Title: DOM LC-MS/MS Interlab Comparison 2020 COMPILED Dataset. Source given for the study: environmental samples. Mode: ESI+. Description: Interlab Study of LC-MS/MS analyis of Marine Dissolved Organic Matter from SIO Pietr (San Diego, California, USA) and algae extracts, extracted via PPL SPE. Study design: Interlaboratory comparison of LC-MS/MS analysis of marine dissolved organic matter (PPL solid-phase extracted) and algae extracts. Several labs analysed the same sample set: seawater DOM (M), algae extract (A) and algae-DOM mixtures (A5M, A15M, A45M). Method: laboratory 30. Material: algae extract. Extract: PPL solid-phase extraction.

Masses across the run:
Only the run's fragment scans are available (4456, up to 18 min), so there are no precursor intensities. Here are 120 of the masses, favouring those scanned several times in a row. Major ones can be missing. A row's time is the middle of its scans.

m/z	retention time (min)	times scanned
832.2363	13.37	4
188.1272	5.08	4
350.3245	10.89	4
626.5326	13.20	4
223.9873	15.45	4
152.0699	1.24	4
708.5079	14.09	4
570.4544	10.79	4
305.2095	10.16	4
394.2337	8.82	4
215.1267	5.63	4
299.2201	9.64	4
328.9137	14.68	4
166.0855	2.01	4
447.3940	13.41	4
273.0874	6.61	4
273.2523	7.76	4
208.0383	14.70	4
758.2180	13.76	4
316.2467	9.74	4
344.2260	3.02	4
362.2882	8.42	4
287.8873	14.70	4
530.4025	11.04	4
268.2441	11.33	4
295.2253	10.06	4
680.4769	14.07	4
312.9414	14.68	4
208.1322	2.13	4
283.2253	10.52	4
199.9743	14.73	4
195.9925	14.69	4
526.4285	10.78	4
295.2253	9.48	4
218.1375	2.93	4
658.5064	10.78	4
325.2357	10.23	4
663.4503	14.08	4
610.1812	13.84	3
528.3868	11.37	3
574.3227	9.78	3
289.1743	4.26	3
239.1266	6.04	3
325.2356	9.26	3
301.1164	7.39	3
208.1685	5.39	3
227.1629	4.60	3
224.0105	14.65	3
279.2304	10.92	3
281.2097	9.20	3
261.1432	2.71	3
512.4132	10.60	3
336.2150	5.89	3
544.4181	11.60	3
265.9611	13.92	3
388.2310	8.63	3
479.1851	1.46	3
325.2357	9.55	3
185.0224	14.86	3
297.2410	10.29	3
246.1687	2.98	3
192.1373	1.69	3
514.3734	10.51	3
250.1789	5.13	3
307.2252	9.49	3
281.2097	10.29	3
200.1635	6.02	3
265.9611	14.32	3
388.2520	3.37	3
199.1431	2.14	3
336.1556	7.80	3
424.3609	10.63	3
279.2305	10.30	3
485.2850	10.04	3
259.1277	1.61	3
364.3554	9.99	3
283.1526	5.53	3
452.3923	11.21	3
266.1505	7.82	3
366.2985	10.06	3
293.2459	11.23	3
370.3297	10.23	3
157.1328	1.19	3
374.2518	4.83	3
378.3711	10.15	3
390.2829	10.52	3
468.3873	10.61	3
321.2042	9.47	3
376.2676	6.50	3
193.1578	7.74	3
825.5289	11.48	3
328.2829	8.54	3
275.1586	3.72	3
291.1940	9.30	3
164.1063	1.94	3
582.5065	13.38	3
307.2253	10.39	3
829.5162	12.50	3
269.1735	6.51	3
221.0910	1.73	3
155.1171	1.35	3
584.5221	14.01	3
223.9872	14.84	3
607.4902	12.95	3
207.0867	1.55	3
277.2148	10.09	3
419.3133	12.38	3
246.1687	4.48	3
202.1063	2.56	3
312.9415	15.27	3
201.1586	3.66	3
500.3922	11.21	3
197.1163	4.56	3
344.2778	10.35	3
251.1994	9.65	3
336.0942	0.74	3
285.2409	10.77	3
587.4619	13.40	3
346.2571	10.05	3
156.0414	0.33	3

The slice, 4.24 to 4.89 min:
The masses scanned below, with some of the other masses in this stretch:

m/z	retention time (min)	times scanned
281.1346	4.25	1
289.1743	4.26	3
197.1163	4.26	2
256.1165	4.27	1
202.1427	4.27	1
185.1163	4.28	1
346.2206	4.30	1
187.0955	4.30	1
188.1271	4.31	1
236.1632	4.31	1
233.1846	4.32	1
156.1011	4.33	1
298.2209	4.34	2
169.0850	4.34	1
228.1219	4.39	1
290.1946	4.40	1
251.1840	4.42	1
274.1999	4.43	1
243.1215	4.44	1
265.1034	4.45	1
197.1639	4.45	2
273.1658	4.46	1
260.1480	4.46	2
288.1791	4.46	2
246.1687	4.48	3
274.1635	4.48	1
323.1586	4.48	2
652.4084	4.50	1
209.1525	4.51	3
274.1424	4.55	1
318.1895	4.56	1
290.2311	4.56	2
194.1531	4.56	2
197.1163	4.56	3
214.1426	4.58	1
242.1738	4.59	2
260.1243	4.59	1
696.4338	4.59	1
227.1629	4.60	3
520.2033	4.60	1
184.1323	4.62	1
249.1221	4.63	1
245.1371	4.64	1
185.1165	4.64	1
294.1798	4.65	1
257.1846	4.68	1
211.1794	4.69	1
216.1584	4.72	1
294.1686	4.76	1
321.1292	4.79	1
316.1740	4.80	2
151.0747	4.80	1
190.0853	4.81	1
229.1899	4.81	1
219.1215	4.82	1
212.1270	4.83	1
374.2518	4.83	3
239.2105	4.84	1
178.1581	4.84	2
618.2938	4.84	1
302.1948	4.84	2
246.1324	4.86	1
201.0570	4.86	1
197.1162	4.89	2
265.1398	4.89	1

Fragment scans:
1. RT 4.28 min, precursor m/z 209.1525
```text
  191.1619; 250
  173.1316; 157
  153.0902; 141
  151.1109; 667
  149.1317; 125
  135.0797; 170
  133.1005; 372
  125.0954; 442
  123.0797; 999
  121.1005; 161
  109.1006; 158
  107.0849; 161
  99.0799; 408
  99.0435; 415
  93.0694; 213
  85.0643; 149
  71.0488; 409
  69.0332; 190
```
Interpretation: Ion formula C13H21O2+; adduct and structure open. Confidence 1.00.
Assigned peaks: 69.0332 C4H5O+; 71.0488 C4H7O+; 85.0643 C5H9O+; 93.0694 C7H9+; 99.0435 C5H7O2+; 99.0799 C6H11O+; 107.0849 C8H11+; 109.1006 C8H13+; 121.1005 C9H13+ (loss of C4H8O2); 123.0797 C8H11O+ (loss of C5H10O); 125.0954 C8H13O+ (loss of C5H8O); 133.1005 C10H13+ (loss of C3H8O2); 135.0797 C9H11O+ (loss of C4H10O); 149.1317 C11H17+ (loss of C2H4O2); 151.1109 C10H15O+ (loss of C3H6O); 153.0902 C9H13O2+ (loss of C4H8); 173.1316 C13H17+ (loss of 2 H2O)

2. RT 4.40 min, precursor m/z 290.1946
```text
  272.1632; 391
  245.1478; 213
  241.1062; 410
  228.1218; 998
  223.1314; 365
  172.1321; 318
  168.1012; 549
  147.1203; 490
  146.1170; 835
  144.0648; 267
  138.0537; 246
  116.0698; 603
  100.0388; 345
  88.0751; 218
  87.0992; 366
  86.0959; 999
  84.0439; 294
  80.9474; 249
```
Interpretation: Best ion formula, uncertain: C14H28NO5+. Another ion of the same compound would help confirm this. Confidence 0.53.
Assigned peaks: 84.0439 C4H6NO+; 86.0959 C5H12N+; 88.0751 C4H10NO+; 100.0388 C4H6NO2+; 116.0698 C5H10NO2+; 138.0537 C7H8NO2+; 144.0648 C6H10NO3+; 146.1170 C7H16NO2+; 172.1321 C9H18NO2+; 223.1314 C13H19O3+; 228.1218 C11H18NO4+

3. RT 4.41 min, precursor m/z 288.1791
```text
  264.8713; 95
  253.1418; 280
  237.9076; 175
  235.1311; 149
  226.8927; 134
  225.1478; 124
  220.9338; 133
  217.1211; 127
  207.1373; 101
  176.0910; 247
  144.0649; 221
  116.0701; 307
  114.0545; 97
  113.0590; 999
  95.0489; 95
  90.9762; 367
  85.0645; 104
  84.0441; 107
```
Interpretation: Best ion formula, uncertain: C14H26NO5+. Confidence 0.81.
Assigned peaks: 84.0441 C4H6NO+; 85.0645 C5H9O+; 95.0489 C6H7O+; 113.0590 C6H9O2+; 114.0545 C5H8NO2+; 116.0701 C5H10NO2+; 144.0649 C6H10NO3+; 176.0910 C7H14NO4+; 207.1373 C13H19O2+; 217.1211 C14H17O2+; 225.1478 C13H21O3+ (loss of CH5NO2); 235.1311 C14H19O3+ (loss of 2 H2O + NH3); 253.1418 C14H21O4+ (loss of H2O + NH3)

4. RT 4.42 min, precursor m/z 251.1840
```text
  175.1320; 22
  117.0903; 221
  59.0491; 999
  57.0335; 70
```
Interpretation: Tentatively Tetrapropylene glycol, CC(O)COC(C)COC(C)COC(C)CO (C12H26O5, [M+H]+). Confidence 0.53. Class: Organooxygen compounds.
Assigned peaks: 57.0335 C3H5O+; 59.0491 C3H7O+; 117.0903 C6H13O2+
Chance of each structure for C12H26O5 [M+H]+: Tetrapropylene glycol, CC(O)COC(C)COC(C)COC(C)CO 0.53; CC(O)COCC(C)OC(C)COCC(C)O 0.07; 1-[2-[2-(2-hydroxypropoxy)propoxy]propoxy]propan-2-ol, CC(O)COCC(C)OCC(C)OCC(C)O 0.06; 3-[3-[3-(3-hydroxypropoxy)propoxy]propoxy]propan-1-ol, OCCCOCCCOCCCOCCCO 0.04; none of these 0.30

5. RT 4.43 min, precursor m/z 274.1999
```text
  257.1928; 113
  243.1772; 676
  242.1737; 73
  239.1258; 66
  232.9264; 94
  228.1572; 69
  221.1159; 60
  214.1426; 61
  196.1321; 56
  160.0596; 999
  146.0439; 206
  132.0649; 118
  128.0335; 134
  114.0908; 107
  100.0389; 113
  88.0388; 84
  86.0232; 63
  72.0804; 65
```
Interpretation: Best ion formula, uncertain: C14H28NO4+. Another ion of the same compound would help confirm this. Confidence 0.72.
Assigned peaks: 72.0804 C4H10N+; 86.0232 C3H4NO2+; 88.0388 C3H6NO2+; 100.0389 C4H6NO2+; 114.0908 C6H12NO+; 128.0335 C5H6NO3+; 132.0649 C5H10NO3+; 146.0439 C5H8NO4+; 160.0596 C6H10NO4+; 196.1321 C11H18NO2+; 214.1426 C11H20NO3+ (loss of C3H8O); 242.1737 C13H24NO3+ (loss of CH4O)

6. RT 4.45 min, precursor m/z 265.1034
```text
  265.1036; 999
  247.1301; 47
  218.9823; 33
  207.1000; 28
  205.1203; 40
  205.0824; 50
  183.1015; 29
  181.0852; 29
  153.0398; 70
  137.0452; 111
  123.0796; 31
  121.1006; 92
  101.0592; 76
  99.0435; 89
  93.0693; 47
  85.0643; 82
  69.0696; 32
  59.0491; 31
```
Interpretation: Likely formula C12H18O5 ([M+Na]+, ion C12H18NaO5+). This scan alone may not settle the call. Confidence 0.88.
Assigned peaks: 59.0491 C3H7O+; 69.0696 C5H9+; 85.0643 C5H9O+; 93.0693 C7H9+; 99.0435 C5H7O2+; 101.0592 C5H9O2+; 121.1006 C9H13+; 123.0796 C8H11O+; 181.0852 C10H13O3+ (loss of C2H5NaO2); 183.1015 C10H15O3+ (loss of C2H3NaO2); 205.0824 C10H14NaO3+ (loss of C2H4O2); 207.1000 C12H15O3+; 265.1036 C12H18NaO5+ precursor

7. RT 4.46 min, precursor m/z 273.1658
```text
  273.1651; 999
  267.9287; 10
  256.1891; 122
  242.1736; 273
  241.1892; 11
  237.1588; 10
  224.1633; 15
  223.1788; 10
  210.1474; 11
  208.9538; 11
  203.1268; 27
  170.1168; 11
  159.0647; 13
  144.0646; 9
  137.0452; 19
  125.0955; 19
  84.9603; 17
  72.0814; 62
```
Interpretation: Appears at about the same time as scan 4, and together they fit one molecule, C12H26O5, as [M+H]+ there and [M+Na]+ here. So this ion is probably C12H26NaO5+.

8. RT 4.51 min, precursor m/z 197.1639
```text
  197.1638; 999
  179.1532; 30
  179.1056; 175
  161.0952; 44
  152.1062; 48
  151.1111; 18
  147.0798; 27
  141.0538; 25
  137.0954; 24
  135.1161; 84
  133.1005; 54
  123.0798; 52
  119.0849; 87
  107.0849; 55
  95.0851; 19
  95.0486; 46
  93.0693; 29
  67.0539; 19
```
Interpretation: Best ion formula, uncertain: C11H21N2O+. Confidence 0.79.
Assigned peaks: 67.0539 C5H7+; 93.0693 C7H9+; 95.0486 C6H7O+; 95.0851 C7H11+; 107.0849 C8H11+ (loss of C3H10N2O); 119.0849 C9H11+; 123.0798 C8H11O+ (loss of C3H10N2); 133.1005 C10H13+; 135.1161 C10H15+ (loss of CH6N2O); 137.0954 C9H13O+ (loss of C2H8N2); 151.1111 C10H15O+ (loss of CH6N2); 152.1062 C9H14NO+ (loss of C2H7N); 179.1532 C11H19N2+ (loss of H2O); 197.1638 C11H21N2O+ precursor

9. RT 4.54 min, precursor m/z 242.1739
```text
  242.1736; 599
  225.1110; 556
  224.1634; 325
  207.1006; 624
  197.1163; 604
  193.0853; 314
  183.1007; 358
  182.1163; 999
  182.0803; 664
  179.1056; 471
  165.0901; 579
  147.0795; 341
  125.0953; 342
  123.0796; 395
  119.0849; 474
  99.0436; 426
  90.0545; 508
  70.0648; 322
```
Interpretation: Likely formula C13H23NO3 ([M+H]+, ion C13H24NO3+). Confidence 0.84.
Assigned peaks: 70.0648 C4H8N+; 90.0545 C3H8NO2+; 99.0436 C5H7O2+; 119.0849 C9H11+; 123.0796 C8H11O+; 125.0953 C8H13O+; 147.0795 C10H11O+; 165.0901 C10H13O2+; 179.1056 C11H15O2+; 182.1163 C10H16NO2+ (loss of C3H8O); 183.1007 C10H15O3+ (loss of C3H9N); 197.1163 C11H17O3+ (loss of C2H7N); 224.1634 C13H22NO2+ (loss of H2O); 242.1736 C13H24NO3+ precursor

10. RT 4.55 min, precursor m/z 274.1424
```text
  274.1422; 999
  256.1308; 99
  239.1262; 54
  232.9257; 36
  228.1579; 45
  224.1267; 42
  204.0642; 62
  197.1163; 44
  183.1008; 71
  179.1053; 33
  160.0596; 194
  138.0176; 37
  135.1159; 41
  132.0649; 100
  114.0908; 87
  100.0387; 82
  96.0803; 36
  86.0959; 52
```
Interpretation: Best ion formula, uncertain: C16H20NO3+. Confidence 0.88.
Assigned peaks: 86.0959 C5H12N+; 96.0803 C6H10N+; 100.0387 C4H6NO2+; 114.0908 C6H12NO+; 132.0649 C5H10NO3+; 135.1159 C10H15+; 138.0176 C6H4NO3+; 179.1053 C11H15O2+ (loss of C5H5NO); 183.1008 C10H15O3+ (loss of C6H5N); 197.1163 C11H17O3+ (loss of C5H3N); 204.0642 C11H10NO3+ (loss of C5H10); 224.1267 C12H18NO3+ (loss of C4H2); 274.1422 C16H20NO3+ precursor

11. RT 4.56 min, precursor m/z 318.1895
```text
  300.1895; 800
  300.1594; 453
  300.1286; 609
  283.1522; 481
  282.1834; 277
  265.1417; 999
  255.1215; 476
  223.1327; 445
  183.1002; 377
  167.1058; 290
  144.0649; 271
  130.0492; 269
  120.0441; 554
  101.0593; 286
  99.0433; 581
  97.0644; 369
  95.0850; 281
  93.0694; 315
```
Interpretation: Best ion formula, uncertain: C15H28NO6+. Confidence 0.60.
Assigned peaks: 93.0694 C7H9+; 95.0850 C7H11+; 97.0644 C6H9O+; 99.0433 C5H7O2+; 101.0593 C5H9O2+; 120.0441 C7H6NO+; 130.0492 C5H8NO3+; 144.0649 C6H10NO3+; 167.1058 C10H15O2+; 183.1002 C10H15O3+; 223.1327 C13H19O3+; 255.1215 C13H19O5+; 265.1417 C15H21O4+ (loss of 2 H2O + NH3); 283.1522 C15H23O5+ (loss of H2O + NH3)
Chance of each structure for C15H24O6 [M+NH4]+: CC1CCC2C(C)(O)C(O)OC3OC4(C)CCC1C32OO4 0.14; none of these 0.86

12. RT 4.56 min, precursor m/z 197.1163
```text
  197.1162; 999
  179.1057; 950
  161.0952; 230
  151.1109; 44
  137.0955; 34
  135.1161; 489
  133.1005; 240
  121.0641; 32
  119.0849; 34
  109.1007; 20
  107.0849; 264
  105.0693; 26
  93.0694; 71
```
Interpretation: [M+H]+ of Loliolide (C11H16O3); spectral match. CC1(C)CC(O)CC2(C)OC(=O)C=C12. Class: Organoheterocyclic compounds > Benzofurans.
Assigned peaks: 93.0694 C7H9+; 105.0693 C8H9+ (loss of C3H8O3); 107.0849 C8H11+ (loss of C3H6O3); 109.1007 C8H13+ (loss of C3H4O3); 119.0849 C9H11+ (loss of C2H6O3); 121.0641 C8H9O+ (loss of C3H8O2); 133.1005 C10H13+ (loss of CH2O2 + H2O); 135.1161 C10H15+ (loss of CH2O3); 137.0955 C9H13O+ (loss of C2H4O2); 151.1109 C10H15O+ (loss of CH2O2); 161.0952 C11H13O+ (loss of 2 H2O); 179.1057 C11H15O2+ (loss of H2O); 197.1162 C11H17O3+ precursor

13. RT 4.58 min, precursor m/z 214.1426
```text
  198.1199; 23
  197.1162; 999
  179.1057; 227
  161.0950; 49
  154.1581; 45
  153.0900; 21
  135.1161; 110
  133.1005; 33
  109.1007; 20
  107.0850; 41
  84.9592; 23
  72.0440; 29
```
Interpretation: Elutes with scan 12, and the two masses fit one molecule, C11H16O3, as [M+H]+ there and [M+NH4]+ here. [M+NH4]+ of C11H16O3, probably Loliolide, CC1(C)CC(O)CC2(C)OC(=O)C=C12. Confidence 0.76.
Assigned peaks: 107.0850 C8H11+; 135.1161 C10H15+ (loss of CH5NO3); 161.0950 C11H13O+ (loss of 2 H2O + NH3); 179.1057 C11H15O2+ (loss of H2O + NH3); 197.1162 C11H17O3+ (loss of NH3)
Chance of each structure for C11H16O3 [M+NH4]+: Loliolide, CC1(C)CC(O)CC2(C)OC(=O)C=C12 0.76; 8-hydroxy-5,5-dimethyl-4-oxatricyclo[5.2.1.02,6]decan-3-one, CC1(C)OC(=O)C2C3CC(O)C(C3)C21 0.07; none of these 0.17

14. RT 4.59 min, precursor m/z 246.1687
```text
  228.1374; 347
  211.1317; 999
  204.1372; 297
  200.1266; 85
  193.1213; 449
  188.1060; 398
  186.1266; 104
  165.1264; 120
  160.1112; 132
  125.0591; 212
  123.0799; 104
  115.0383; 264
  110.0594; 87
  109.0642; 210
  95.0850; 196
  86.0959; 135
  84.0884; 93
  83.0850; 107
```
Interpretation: Likely formula C12H20O4 ([M+NH4]+, ion C12H24NO4+). Confidence 0.89.
Assigned peaks: 83.0850 C6H11+; 95.0850 C7H11+; 109.0642 C7H9O+; 115.0383 C5H7O3+; 123.0799 C8H11O+; 125.0591 C7H9O2+; 160.1112 C11H14N+; 165.1264 C11H17O+; 193.1213 C12H17O2+ (loss of 2 H2O + NH3); 200.1266 C10H18NO3+ (loss of C2H6O); 211.1317 C12H19O3+ (loss of H2O + NH3)

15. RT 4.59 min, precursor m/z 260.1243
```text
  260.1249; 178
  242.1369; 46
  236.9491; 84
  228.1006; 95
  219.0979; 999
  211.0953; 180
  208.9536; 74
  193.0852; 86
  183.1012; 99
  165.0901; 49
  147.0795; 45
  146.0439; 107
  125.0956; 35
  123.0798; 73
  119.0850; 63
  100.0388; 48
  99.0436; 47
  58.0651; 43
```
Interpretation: Likely formula C13H19NO3 ([M+Na]+, ion C13H19NNaO3+). Another ion of the same compound would help confirm this. Confidence 0.71.
Assigned peaks: 58.0651 C3H8N+; 99.0436 C5H7O2+; 100.0388 C4H6NO2+; 119.0850 C9H11+; 123.0798 C8H11O+; 147.0795 C10H11O+; 165.0901 C10H13O2+ (loss of C3H6NNaO); 183.1012 C10H15O3+ (loss of C3H4NNa); 193.0852 C11H13O3+ (loss of C2H6NNa); 219.0979 C11H16NaO3+ (loss of C2H3N); 260.1249 C13H19NNaO3+ precursor

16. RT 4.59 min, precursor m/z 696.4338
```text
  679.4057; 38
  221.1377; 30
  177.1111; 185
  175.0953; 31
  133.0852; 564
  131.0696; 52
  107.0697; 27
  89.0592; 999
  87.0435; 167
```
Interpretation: [M+NH4]+ of C30H62O16, probably HO-PEG15-OH, OCCOCCOCCOCCOCCOCCOCCOCCOCCOCCOCCOCCOCCOCCOCCO. Confidence 0.89. Class: Organooxygen compounds.
Assigned peaks: 87.0435 C4H7O2+; 89.0592 C4H9O2+ from *CCOCCO; 131.0696 C6H11O3+; 133.0852 C6H13O3+ from *CCOCCOCCO; 177.1111 C8H17O4+ from *CCOCCOCCOCCO
Chance of each structure for C30H62O16 [M+NH4]+: HO-PEG15-OH, OCCOCCOCCOCCOCCOCCOCCOCCOCCOCCOCCOCCOCCOCCOCCO 0.89; none of these 0.11

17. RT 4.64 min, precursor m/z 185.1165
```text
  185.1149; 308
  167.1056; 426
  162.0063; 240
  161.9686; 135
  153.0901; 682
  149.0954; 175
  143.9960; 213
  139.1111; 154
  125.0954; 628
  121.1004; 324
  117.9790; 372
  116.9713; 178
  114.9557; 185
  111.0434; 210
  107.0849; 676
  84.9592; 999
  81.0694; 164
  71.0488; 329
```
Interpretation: Likely formula C10H16O3 ([M+H]+, ion C10H17O3+). Confidence 0.84.
Assigned peaks: 71.0488 C4H7O+; 81.0694 C6H9+; 107.0849 C8H11+ (loss of C2H6O3); 111.0434 C6H7O2+ (loss of C4H10O); 121.1004 C9H13+ (loss of CH2O2 + H2O); 125.0954 C8H13O+ (loss of C2H4O2); 139.1111 C9H15O+ (loss of CH2O2); 149.0954 C10H13O+ (loss of 2 H2O); 153.0901 C9H13O2+ (loss of CH4O); 167.1056 C10H15O2+ (loss of H2O); 185.1149 C10H17O3+ precursor

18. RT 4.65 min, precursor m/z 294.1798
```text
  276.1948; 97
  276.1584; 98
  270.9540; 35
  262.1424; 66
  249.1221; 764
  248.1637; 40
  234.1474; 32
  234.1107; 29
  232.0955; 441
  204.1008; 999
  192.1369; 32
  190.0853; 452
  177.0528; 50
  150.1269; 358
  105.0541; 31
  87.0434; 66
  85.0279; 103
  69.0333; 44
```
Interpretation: Best ion formula, uncertain: C15H24N3O3+. Confidence 0.51.
Assigned peaks: 69.0333 C4H5O+; 85.0279 C4H5O2+; 87.0434 C4H7O2+; 150.1269 C10H16N+; 177.0528 C10H9O3+; 190.0853 C11H12NO2+; 204.1008 C12H14NO2+ (loss of C3H10N2O); 249.1221 C13H17N2O3+ (loss of C2H7N)

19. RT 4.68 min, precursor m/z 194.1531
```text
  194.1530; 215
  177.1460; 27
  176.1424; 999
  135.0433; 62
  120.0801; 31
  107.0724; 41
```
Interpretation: Likely formula C12H19NO ([M+H]+, ion C12H20NO+). Confidence 0.99.
Assigned peaks: 176.1424 C12H18N+ (loss of H2O); 194.1530 C12H20NO+ precursor
Chance of each structure for C12H19NO [M+H]+: Etafedrine, CCN(C)C(C)C(O)c1ccccc1 0.21; 2-(methylamino)-1-(4-propan-2-ylphenyl)ethanol, CNCC(O)c1ccc(C(C)C)cc1 0.06; 2-(butylamino)-1-phenylethanol, CCCCNCC(O)c1ccccc1 0.03; none of these 0.70

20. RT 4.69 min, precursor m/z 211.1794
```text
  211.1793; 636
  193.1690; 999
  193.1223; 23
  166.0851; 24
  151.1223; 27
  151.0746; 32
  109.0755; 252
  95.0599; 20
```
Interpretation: Likely formula C12H22N2O ([M+H]+, ion C12H23N2O+). Confidence 0.83.
Assigned peaks: 109.0755 C6H9N2+; 193.1690 C12H21N2+ (loss of H2O); 211.1793 C12H23N2O+ precursor

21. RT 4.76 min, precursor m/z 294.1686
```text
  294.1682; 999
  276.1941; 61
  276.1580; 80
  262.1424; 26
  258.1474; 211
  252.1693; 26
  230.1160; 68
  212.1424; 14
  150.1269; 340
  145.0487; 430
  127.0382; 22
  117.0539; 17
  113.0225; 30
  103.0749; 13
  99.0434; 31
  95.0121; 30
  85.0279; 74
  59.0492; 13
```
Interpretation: Ion formula C16H24NO4+; adduct and structure open. Confidence 1.00.
Assigned peaks: 85.0279 C4H5O2+; 95.0121 C5H3O2+; 99.0434 C5H7O2+; 113.0225 C5H5O3+; 127.0382 C6H7O3+; 145.0487 C6H9O4+; 150.1269 C10H16N+; 230.1160 C14H16NO2+; 258.1474 C16H20NO2+ (loss of 2 H2O); 262.1424 C15H20NO3+ (loss of CH4O); 276.1580 C16H22NO3+ (loss of H2O); 294.1682 C16H24NO4+ precursor

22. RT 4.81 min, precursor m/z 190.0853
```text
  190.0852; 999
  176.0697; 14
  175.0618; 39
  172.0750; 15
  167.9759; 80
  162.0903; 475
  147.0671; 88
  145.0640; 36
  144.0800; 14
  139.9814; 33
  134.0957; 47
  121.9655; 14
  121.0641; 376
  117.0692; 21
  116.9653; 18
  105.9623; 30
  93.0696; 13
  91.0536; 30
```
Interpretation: Ion formula C11H12NO2+; adduct and structure open. Confidence 1.00.
Assigned peaks: 91.0536 C7H7+ (loss of C4H5NO2); 117.0692 C9H9+ (loss of C2H3NO2); 121.0641 C8H9O+ (loss of C3H3NO); 134.0957 C9H12N+ (loss of C2O2); 145.0640 C10H9O+ (loss of CH3NO); 147.0671 C9H9NO+•; 162.0903 C10H12NO+ (loss of CO); 190.0852 C11H12NO2+ precursor

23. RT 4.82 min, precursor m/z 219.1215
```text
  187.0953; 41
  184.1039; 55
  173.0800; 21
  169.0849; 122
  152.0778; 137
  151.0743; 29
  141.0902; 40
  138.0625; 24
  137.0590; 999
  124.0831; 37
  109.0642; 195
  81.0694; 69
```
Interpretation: Likely formula C10H18O5 ([M+H]+, ion C10H19O5+). Confidence 0.97.
Assigned peaks: 81.0694 C6H9+; 109.0642 C7H9O+; 137.0590 C8H9O2+; 169.0849 C9H13O3+; 187.0953 C9H15O4+ (loss of CH4O)

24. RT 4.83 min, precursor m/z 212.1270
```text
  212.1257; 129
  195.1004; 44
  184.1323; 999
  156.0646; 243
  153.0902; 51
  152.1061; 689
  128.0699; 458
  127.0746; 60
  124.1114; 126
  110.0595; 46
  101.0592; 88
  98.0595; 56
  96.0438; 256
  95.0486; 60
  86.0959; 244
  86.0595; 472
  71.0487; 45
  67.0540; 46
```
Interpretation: Ion formula C11H18NO3+; adduct and structure open. Confidence 0.98. Class: Carboxylic acids and derivatives.
Assigned peaks: 67.0540 C5H7+; 71.0487 C4H7O+; 86.0595 C4H8NO+; 86.0959 C5H12N+; 95.0486 C6H7O+; 96.0438 C5H6NO+; 98.0595 C5H8NO+; 101.0592 C5H9O2+; 110.0595 C6H8NO+; 124.1114 C8H14N+ (loss of C3H4O3); 127.0746 C7H11O2+ (loss of C4H7NO); 128.0699 C6H10NO2+ (loss of C5H8O); 152.1061 C9H14NO+ (loss of C2H4O2); 153.0902 C9H13O2+ (loss of C2H5NO); 156.0646 C7H10NO3+ (loss of C4H8); 184.1323 C10H18NO2+ (loss of CO); 195.1004 C11H15O3+ (loss of NH3); 212.1257 C11H18NO3+ precursor

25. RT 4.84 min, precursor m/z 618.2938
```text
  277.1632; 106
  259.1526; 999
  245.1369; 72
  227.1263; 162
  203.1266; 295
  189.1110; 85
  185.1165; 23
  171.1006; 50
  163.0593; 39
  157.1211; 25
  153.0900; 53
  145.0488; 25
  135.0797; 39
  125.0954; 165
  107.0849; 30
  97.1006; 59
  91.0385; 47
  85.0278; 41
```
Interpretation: Likely formula C25H44O16 ([M+NH4]+, ion C25H48NO16+). Confidence 1.00.
Assigned peaks: 85.0278 C4H5O2+; 91.0385 C3H7O3+; 97.1006 C7H13+; 125.0954 C8H13O+; 153.0900 C9H13O2+; 171.1006 C9H15O3+; 189.1110 C9H17O4+; 203.1266 C10H19O4+; 227.1263 C12H19O4+; 245.1369 C12H21O5+; 259.1526 C13H23O5+; 277.1632 C13H25O6+

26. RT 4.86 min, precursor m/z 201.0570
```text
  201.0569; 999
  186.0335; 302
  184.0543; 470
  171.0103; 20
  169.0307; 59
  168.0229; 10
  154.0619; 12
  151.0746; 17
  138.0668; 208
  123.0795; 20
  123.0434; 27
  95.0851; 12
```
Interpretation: Likely formula C9H12O3S ([M+H]+, ion C9H13O3S+). Confidence 0.98.
Assigned peaks: 123.0434 C7H7O2+ (loss of C2H6OS); 123.0795 C8H11O+ (loss of CH2O2S); 138.0668 C8H10O2+•; 169.0307 C8H9O2S+ (loss of CH4O); 171.0103 C7H7O3S+ (loss of C2H6); 184.0543 C9H12O2S+•; 186.0335 C8H10O3S+•; 201.0569 C9H13O3S+ precursor
Chance of each structure for C9H12O3S [M+H]+: 1,4-dimethoxy-2-methylsulfinylbenzene, COc1ccc(OC)c(S(C)=O)c1 0.07; 1,2-dimethoxy-4-methylsulfinylbenzene, COc1ccc(S(C)=O)cc1OC 0.06; none of these 0.87

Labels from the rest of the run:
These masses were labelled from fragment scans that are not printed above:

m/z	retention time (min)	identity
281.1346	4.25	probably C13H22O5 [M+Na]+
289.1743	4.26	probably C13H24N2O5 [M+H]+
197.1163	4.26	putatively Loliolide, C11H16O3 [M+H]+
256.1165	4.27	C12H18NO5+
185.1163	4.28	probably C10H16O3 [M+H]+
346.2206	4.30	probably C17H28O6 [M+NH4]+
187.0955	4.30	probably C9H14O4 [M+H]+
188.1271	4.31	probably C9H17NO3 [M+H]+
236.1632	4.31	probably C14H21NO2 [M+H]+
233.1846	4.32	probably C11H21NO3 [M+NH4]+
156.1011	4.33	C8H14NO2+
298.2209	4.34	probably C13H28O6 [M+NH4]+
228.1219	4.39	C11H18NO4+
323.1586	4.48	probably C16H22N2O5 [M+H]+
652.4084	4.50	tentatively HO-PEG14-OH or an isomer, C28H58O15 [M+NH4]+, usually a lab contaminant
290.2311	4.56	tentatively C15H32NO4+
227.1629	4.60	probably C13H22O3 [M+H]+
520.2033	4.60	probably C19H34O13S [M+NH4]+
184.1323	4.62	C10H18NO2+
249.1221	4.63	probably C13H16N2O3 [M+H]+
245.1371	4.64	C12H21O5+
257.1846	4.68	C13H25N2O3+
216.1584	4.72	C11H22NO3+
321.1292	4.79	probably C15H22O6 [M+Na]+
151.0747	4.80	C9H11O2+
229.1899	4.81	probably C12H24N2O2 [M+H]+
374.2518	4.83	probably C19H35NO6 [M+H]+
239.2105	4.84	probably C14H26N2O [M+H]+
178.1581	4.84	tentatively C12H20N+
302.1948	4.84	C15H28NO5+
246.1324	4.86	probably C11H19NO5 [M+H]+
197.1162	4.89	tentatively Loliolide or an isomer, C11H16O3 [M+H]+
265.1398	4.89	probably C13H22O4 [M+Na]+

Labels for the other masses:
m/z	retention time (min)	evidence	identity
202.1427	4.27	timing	probably [M+NH4]+ of the molecule that gives 185.1163 (C10H16O3)
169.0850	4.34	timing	probably [M+H-H2O]+ of the molecule that gives 187.0955 (C9H14O4)
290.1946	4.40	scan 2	tentatively C14H28NO5+
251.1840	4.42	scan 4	tentatively Tetrapropylene glycol, C12H26O5 [M+H]+, usually a lab contaminant
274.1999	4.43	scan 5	tentatively C14H28NO4+
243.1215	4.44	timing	probably [M+H]+ of the molecule that gives 265.1034 (C12H18O5)
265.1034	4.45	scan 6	probably C12H18O5 [M+Na]+
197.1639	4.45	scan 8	tentatively C11H21N2O+
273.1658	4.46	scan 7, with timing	probably [M+Na]+ of the molecule that gives 251.1840 (tentatively Tetrapropylene glycol), usually a lab contaminant
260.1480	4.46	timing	probably [M+NH4]+ of the molecule that gives 265.1034 (C12H18O5)
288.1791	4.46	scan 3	tentatively C14H26NO5+
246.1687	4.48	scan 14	probably C12H20O4 [M+NH4]+
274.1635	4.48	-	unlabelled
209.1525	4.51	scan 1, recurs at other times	C13H21O2+ (perhaps background, or a peak's tail)
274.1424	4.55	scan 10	tentatively C16H20NO3+
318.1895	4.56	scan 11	tentatively C15H28NO6+
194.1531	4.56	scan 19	probably C12H19NO [M+H]+
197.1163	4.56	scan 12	putatively Loliolide, C11H16O3 [M+H]+
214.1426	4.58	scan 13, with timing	probably [M+NH4]+ of the molecule that gives 197.1163 (putatively Loliolide)
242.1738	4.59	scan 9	probably C13H23NO3 [M+H]+
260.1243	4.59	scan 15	probably C13H19NO3 [M+Na]+
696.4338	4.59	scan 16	likely HO-PEG15-OH, C30H62O16 [M+NH4]+, usually a lab contaminant
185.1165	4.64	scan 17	probably C10H16O3 [M+H]+
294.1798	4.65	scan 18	tentatively C15H24N3O3+
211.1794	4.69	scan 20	probably C12H22N2O [M+H]+
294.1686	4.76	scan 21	C16H24NO4+
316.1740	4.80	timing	probably [M+NH4]+ of the molecule that gives 321.1292 (C15H22O6)
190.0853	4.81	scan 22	C11H12NO2+
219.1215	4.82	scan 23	probably C10H18O5 [M+H]+
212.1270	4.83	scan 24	C11H18NO3+
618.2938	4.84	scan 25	probably C25H44O16 [M+NH4]+
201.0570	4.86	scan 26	probably C9H12O3S [M+H]+

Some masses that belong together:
- At 4.28 min, 2 masses probably come from one molecule, C10H16O3: 185.1163 [M+H]+ and 202.1427 [M+NH4]+.
- At 4.30 min, 2 masses probably come from one molecule, C9H14O4: 187.0955 [M+H]+ and 169.0850 [M+H-H2O]+.
- At 4.42 min, 2 masses probably come from one molecule, tentatively Tetrapropylene glycol (C12H26O5), usually a lab contaminant: 251.1840 [M+H]+ and 273.1658 [M+Na]+.
- At 4.45 min, 3 masses probably come from one molecule, C12H18O5: 265.1034 [M+Na]+, 243.1215 [M+H]+ and 260.1480 [M+NH4]+.
- At 4.56 min, 2 masses probably come from one molecule, putatively Loliolide (C11H16O3): 197.1163 [M+H]+ and 214.1426 [M+NH4]+.
- At 4.79 min, 2 masses probably come from one molecule, C15H22O6: 321.1292 [M+Na]+ and 316.1740 [M+NH4]+.